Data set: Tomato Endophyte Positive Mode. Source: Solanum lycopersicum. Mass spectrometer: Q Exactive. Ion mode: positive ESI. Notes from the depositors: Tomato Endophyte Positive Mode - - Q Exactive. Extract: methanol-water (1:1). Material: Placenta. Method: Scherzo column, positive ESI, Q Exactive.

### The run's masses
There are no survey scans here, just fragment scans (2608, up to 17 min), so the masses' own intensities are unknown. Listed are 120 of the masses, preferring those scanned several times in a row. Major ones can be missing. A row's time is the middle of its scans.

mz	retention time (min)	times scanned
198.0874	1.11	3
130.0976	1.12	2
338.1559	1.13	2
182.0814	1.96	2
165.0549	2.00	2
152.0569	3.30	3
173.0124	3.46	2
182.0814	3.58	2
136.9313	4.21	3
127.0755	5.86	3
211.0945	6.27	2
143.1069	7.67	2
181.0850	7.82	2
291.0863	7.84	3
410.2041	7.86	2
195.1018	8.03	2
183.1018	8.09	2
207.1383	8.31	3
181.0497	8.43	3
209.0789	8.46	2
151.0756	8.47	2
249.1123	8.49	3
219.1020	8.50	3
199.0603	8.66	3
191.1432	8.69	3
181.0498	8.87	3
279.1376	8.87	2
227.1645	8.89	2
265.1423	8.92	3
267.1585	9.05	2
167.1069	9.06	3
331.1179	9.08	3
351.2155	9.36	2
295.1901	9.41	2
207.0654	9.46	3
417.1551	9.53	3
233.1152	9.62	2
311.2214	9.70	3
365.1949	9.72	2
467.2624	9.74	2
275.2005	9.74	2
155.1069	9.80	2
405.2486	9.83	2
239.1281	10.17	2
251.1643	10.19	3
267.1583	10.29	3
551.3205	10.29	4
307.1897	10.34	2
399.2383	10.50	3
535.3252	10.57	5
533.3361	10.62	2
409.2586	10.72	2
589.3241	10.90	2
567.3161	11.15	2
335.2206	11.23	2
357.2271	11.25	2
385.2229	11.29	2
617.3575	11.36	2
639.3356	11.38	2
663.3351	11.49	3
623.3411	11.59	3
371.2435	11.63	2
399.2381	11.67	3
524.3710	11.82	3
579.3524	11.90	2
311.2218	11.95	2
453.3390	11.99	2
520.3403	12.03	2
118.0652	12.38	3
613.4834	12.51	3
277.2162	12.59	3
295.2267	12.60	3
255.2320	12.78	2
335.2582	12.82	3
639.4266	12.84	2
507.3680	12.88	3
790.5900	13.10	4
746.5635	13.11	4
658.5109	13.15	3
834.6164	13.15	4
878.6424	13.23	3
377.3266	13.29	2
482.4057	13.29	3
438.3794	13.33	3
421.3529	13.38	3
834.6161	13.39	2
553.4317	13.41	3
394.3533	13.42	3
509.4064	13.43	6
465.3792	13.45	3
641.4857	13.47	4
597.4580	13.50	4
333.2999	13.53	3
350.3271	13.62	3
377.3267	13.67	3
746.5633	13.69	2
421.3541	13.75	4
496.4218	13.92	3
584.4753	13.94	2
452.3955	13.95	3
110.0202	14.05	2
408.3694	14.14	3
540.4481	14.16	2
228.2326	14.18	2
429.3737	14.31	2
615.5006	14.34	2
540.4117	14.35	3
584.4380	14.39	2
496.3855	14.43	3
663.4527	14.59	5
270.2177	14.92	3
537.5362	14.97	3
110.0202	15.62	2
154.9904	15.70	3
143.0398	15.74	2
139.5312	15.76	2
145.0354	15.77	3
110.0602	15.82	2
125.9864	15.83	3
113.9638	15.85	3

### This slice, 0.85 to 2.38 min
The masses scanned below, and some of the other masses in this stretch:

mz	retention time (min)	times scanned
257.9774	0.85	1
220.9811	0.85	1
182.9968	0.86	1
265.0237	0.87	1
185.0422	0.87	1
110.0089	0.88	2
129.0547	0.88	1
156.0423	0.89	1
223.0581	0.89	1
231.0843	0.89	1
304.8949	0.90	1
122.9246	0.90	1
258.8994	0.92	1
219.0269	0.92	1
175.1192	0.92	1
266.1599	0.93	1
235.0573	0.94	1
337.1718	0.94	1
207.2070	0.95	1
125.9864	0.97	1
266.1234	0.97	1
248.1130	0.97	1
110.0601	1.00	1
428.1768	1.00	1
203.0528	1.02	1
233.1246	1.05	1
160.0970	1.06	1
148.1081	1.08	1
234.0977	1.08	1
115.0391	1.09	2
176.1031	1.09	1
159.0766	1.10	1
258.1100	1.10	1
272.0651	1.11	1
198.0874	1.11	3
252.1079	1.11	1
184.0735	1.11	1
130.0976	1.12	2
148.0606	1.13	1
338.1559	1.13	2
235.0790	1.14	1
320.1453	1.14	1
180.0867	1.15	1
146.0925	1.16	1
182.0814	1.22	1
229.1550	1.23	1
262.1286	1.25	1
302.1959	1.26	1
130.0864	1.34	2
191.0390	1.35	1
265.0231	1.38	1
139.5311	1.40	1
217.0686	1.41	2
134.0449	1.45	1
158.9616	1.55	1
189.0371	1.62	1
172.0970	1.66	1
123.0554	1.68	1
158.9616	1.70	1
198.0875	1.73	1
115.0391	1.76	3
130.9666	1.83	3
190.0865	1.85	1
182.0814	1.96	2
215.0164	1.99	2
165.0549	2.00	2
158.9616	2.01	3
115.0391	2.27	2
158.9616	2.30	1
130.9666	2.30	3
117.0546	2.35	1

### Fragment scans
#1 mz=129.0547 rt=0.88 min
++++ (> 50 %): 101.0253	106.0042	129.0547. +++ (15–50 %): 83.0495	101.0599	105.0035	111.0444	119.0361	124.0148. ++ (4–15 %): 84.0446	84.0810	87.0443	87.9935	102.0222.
Losses from the precursor: H2O to 111.0444, CO to 101.0599, C2H2O to 87.0443, CH2O2 to 83.0495. Fragments with one fitting formula: 111.0444 C6H7O2+, 101.0599 C5H9O2+, 87.0443 C4H7O2+, 84.0446 C4H6NO+, 83.0495 C5H7O+. Formula: undetermined. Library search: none.

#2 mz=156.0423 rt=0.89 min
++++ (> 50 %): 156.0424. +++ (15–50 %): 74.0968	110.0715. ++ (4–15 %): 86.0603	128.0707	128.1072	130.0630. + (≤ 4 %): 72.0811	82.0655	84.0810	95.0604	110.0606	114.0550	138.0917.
Tentative composition C5H11KNO2+. Another ion of the same compound would help confirm this.

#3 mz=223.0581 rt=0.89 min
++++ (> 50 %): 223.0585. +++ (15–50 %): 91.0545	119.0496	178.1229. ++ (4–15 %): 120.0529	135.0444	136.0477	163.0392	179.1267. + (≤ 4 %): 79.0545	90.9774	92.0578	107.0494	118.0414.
Tentative composition C9H12NaO5+. Another ion of the same compound would help confirm this.
Fragment ions:
- 79.0545 = C6H7+
- 91.0545 = C7H7+
- 107.0494 = C7H7O+
- 118.0414 = C8H6O+•
- 119.0496 = C8H7O+
- 135.0444 = C8H7O2+
- 163.0392 = C9H7O3+
- 223.0585 = C9H12NaO5+ (precursor)

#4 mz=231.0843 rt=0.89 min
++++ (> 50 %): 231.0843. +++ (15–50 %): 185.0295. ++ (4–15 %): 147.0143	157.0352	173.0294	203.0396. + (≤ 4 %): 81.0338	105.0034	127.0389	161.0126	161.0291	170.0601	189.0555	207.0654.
Fragments with one fitting formula: 81.0338 C5H5O+. Formula: undetermined. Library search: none.

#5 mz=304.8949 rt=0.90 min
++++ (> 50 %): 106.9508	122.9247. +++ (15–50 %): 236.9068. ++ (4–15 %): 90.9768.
Reads as inorganic or metal-containing ion.

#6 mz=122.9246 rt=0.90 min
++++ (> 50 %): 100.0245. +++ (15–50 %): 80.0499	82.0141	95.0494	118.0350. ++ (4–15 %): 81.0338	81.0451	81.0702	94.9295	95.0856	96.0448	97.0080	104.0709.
Formula: undetermined. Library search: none.

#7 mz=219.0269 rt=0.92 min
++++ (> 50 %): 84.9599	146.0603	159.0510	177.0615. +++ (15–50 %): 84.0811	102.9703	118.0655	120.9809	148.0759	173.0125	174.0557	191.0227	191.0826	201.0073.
Formula: undetermined. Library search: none.

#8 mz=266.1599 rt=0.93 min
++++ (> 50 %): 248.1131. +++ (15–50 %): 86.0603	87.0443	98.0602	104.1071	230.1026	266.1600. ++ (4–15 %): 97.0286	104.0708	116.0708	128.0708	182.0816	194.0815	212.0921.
Ion formula C11H24NO6+; adduct and structure open.

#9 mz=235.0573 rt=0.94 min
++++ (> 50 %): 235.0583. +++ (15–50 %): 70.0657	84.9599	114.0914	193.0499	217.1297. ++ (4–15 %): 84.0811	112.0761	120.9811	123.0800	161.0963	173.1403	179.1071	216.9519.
Formula: undetermined. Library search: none.

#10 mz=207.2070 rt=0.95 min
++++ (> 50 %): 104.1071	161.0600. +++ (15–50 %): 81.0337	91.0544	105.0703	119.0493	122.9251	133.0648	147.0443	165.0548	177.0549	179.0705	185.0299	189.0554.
Tentative composition C10H27N2O2+. This scan alone may not settle the call.

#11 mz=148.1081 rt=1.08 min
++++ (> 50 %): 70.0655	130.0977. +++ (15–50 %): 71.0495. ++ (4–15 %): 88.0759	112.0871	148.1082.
Likely 2-(4,4-dihydroxybutyl)guanidine, NC(N)=NCCCC(O)O (C5H13N3O2, [M+H]+). Class: Organonitrogen compounds.
Chance of each structure for C5H13N3O2 [M+H]+:
- 2-(4,4-dihydroxybutyl)guanidine, NC(N)=NCCCC(O)O, p=0.72
- something else, p=0.28
Fragment ions:
- 70.0655 = C4H8N+ (loss of CH6N2O2)
- 71.0495 = C4H7O+ (loss of CH7N3O)
- 88.0759 = C4H10NO+ (loss of CH4N2O)
- 112.0871 = C5H10N3+ (loss of 2 H2O)
- 130.0977 = C5H12N3O+ (loss of H2O)
- 148.1082 = C5H14N3O2+ (precursor)

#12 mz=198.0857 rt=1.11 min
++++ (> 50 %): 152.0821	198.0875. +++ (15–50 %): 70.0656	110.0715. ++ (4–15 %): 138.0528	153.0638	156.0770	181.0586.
Losses from the precursor: CH3NO to 153.0638. Fragments with one fitting formula: 156.0770 C6H10N3O2+, 152.0821 C7H10N3O+, 110.0715 C5H8N3+, 70.0656 C4H8N+. Formula: undetermined. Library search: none.

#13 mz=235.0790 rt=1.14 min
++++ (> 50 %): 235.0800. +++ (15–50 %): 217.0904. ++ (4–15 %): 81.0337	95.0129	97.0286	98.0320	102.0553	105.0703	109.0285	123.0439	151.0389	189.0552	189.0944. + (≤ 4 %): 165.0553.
Fragments with one fitting formula: 109.0285 C6H5O2+, 105.0703 C8H9+, 102.0553 C4H8NO2+, 97.0286 C5H5O2+, 95.0129 C5H3O2+, 81.0337 C5H5O+. Formula: undetermined. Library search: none.

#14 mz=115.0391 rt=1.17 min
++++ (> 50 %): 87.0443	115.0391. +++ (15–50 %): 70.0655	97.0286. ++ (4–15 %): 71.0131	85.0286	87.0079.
Losses from the precursor: H2O to 97.0286, CO to 87.0443, C2H4 to 87.0079, CH2O to 85.0286. Fragments with one fitting formula: 97.0286 C5H5O2+, 87.0443 C4H7O2+, 87.0079 C3H3O3+, 85.0286 C4H5O2+, 71.0131 C3H3O2+. Formula: undetermined. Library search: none.

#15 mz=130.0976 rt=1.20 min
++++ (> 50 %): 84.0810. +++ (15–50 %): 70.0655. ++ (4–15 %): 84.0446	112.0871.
Comes out with scan 11, and together they fit one molecule, C5H13N3O2, as [M+H]+ there and [M+H-H2O]+ here. The ion is then C5H12N3O+.

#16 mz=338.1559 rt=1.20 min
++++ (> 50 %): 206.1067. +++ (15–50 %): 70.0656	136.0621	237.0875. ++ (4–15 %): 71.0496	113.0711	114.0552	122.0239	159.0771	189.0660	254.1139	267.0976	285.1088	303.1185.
Ion C12H24N3O8+, likely [M+H]+ of C12H23N3O8; structure open.

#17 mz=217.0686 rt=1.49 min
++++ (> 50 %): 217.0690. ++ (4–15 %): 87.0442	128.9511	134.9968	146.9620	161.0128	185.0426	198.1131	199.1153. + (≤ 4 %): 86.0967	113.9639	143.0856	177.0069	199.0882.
Losses from the precursor: CH4O to 185.0426. Fragments with one fitting formula: 143.0856 C11H11+, 87.0442 C4H7O2+. Formula: undetermined. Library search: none.

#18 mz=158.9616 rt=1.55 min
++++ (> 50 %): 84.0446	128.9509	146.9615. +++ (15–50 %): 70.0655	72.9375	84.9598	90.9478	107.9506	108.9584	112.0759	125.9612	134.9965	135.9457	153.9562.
Reads as salt cluster ion.

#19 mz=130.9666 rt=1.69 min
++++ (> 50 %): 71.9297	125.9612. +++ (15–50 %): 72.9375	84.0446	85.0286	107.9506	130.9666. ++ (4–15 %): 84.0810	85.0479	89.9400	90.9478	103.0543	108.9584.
Reads as inorganic or metal-containing ion.

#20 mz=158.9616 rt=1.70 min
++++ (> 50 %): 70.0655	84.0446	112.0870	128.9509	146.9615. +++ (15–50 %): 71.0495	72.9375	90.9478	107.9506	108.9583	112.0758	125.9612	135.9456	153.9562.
Reads as salt cluster ion.

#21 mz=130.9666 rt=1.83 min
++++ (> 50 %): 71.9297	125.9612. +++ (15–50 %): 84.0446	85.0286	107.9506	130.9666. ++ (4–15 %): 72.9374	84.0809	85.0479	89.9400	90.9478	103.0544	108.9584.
Reads as inorganic or metal-containing ion.

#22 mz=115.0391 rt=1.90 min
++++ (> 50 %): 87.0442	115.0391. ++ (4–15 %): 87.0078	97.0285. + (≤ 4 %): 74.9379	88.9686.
Ion C5H7O3+, likely [M+H]+ of C5H6O3; structure open.
Chance of each structure for C5H6O3 [M+H]+:
- 2,3-dihydro-1,4-dioxepin-5-one, O=C1C=COCCO1, p=0.10
- 2H-pyran-4,5-diol, OC1=CCOC=C1O, p=0.03
- something else, p=0.87
Fragment ions:
- 87.0078 = C3H3O3+ (loss of C2H4)
- 87.0442 = C4H7O2+ (loss of CO)
- 97.0285 = C5H5O2+ (loss of H2O)
- 115.0391 = C5H7O3+ (precursor)

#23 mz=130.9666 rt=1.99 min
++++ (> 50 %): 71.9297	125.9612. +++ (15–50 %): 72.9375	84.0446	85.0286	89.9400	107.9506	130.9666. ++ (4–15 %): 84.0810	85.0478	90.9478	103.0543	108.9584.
Reads as inorganic or metal-containing ion.

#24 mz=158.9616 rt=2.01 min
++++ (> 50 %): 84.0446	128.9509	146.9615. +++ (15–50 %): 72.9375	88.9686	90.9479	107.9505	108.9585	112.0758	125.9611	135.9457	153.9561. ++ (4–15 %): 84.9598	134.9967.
Reads as salt cluster ion.

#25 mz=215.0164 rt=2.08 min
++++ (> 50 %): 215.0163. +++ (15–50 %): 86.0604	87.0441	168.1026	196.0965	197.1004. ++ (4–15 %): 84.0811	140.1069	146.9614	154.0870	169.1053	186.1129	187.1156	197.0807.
Reads as inorganic or metal-containing ion. This scan alone may not settle the call.

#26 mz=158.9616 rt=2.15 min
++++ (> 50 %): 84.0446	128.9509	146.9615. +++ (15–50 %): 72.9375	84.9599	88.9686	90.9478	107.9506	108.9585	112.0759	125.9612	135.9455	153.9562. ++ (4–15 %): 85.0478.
Reads as salt cluster ion.

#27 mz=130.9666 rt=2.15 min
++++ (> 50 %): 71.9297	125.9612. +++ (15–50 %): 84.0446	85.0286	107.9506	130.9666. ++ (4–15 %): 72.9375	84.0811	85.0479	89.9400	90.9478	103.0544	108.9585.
Reads as inorganic or metal-containing ion.

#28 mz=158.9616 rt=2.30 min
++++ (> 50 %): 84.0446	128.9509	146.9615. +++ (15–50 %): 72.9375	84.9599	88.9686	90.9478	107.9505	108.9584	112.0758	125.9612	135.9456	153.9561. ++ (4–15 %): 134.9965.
Reads as salt cluster ion.

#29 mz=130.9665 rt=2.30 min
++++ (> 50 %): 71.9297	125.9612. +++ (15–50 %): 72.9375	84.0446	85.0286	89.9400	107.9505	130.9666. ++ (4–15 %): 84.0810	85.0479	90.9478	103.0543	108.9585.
Reads as inorganic or metal-containing ion.

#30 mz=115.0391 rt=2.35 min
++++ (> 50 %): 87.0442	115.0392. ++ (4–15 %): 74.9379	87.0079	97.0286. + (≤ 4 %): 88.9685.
Ion C5H7O3+, likely [M+H]+ of C5H6O3; structure open.
Chance of each structure for C5H6O3 [M+H]+:
- 2,3-dihydro-1,4-dioxepin-5-one, O=C1C=COCCO1, p=0.10
- 2H-pyran-4,5-diol, OC1=CCOC=C1O, p=0.03
- something else, p=0.87
Fragment ions:
- 87.0079 = C3H3O3+ (loss of C2H4)
- 87.0442 = C4H7O2+ (loss of CO)
- 97.0286 = C5H5O2+ (loss of H2O)
- 115.0392 = C5H7O3+ (precursor)

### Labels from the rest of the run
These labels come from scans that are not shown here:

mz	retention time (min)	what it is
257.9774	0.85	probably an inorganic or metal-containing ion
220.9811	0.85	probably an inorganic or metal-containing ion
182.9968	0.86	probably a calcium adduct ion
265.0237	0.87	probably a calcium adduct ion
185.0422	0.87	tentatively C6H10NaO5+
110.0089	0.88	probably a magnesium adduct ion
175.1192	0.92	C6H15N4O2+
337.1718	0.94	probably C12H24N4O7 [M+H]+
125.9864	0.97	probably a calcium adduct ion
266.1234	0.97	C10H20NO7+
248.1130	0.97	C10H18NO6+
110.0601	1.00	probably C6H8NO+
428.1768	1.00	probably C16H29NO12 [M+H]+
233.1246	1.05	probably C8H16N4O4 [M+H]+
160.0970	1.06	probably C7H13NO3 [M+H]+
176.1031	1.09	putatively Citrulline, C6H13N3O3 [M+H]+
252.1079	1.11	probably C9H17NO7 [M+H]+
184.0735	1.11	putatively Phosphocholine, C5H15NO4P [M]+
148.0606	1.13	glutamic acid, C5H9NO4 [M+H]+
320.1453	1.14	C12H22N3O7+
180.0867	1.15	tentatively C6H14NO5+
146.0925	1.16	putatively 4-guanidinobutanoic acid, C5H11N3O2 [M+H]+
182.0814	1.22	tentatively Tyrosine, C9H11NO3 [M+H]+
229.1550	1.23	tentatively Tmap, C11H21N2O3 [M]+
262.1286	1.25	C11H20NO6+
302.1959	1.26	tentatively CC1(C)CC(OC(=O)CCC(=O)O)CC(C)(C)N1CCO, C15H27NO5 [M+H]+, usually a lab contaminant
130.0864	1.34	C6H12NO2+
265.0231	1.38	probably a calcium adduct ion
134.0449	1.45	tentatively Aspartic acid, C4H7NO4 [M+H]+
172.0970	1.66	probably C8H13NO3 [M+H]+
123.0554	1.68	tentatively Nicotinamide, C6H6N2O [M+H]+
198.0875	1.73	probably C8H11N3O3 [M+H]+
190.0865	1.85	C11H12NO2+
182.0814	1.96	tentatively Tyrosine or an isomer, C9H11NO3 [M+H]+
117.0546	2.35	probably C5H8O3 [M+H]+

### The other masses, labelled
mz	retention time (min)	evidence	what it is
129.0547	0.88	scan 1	unknown
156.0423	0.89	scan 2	tentatively C5H11KNO2+
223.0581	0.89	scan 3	tentatively C9H12NaO5+
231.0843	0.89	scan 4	unknown
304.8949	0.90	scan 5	probably an inorganic or metal-containing ion
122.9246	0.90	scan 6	unknown
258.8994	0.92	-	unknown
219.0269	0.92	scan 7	unknown
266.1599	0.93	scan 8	probably C11H24NO6+
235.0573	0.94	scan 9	unknown
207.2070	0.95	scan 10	tentatively C10H27N2O2+
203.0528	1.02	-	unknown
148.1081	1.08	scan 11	likely 2-(4,4-dihydroxybutyl)guanidine, C5H13N3O2 [M+H]+
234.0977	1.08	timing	probably [M+H-H2O]+ of the molecule that gives 252.1079 (C9H17NO7)
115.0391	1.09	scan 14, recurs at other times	unknown (perhaps background, or a peak's tail)
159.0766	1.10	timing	probably [M+H-NH3]+ of the molecule that gives 176.1031 (putatively Citrulline)
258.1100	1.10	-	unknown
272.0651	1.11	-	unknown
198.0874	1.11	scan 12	unknown
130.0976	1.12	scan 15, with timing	probably [M+H-H2O]+ of the molecule that gives 148.1081 (likely 2-(4,4-dihydroxybutyl)guanidine)
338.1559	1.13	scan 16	probably C12H23N3O8 [M+H]+
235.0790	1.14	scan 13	unknown
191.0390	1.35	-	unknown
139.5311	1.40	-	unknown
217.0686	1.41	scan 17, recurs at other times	unknown (perhaps background, or a peak's tail)
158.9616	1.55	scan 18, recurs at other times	probably a salt cluster ion (perhaps background, or a peak's tail)
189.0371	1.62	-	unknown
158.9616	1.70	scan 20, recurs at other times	probably a salt cluster ion (perhaps background, or a peak's tail)
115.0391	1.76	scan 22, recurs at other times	probably C5H6O3 [M+H]+ (perhaps background, or a peak's tail)
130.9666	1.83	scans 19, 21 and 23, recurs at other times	probably an inorganic or metal-containing ion (perhaps background, or a peak's tail)
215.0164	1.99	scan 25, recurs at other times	probably an inorganic or metal-containing ion (perhaps background, or a peak's tail)
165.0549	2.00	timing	probably [M+H-NH3]+ of the molecule that gives 182.0814 (tentatively Tyrosine or an isomer)
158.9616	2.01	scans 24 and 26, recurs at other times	probably a salt cluster ion (perhaps background, or a peak's tail)
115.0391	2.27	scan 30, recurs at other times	probably C5H6O3 [M+H]+ (perhaps background, or a peak's tail)
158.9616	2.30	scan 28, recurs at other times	probably a salt cluster ion (perhaps background, or a peak's tail)
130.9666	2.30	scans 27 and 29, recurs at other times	probably an inorganic or metal-containing ion (perhaps background, or a peak's tail)

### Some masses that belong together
- At 1.08 min, 2 masses probably come from one molecule, likely 2-(4,4-dihydroxybutyl)guanidine (C5H13N3O2): 148.1081 [M+H]+ and 130.0976 [M+H-H2O]+.
- At 1.09 min, 2 masses probably come from one molecule, putatively Citrulline (C6H13N3O3): 176.1031 [M+H]+ and 159.0766 [M+H-NH3]+.
- At 1.11 min, 2 masses probably come from one molecule, C9H17NO7: 252.1079 [M+H]+ and 234.0977 [M+H-H2O]+.
- At 1.96 min, 2 masses probably come from one molecule, tentatively Tyrosine or an isomer (C9H11NO3): 182.0814 [M+H]+ and 165.0549 [M+H-NH3]+.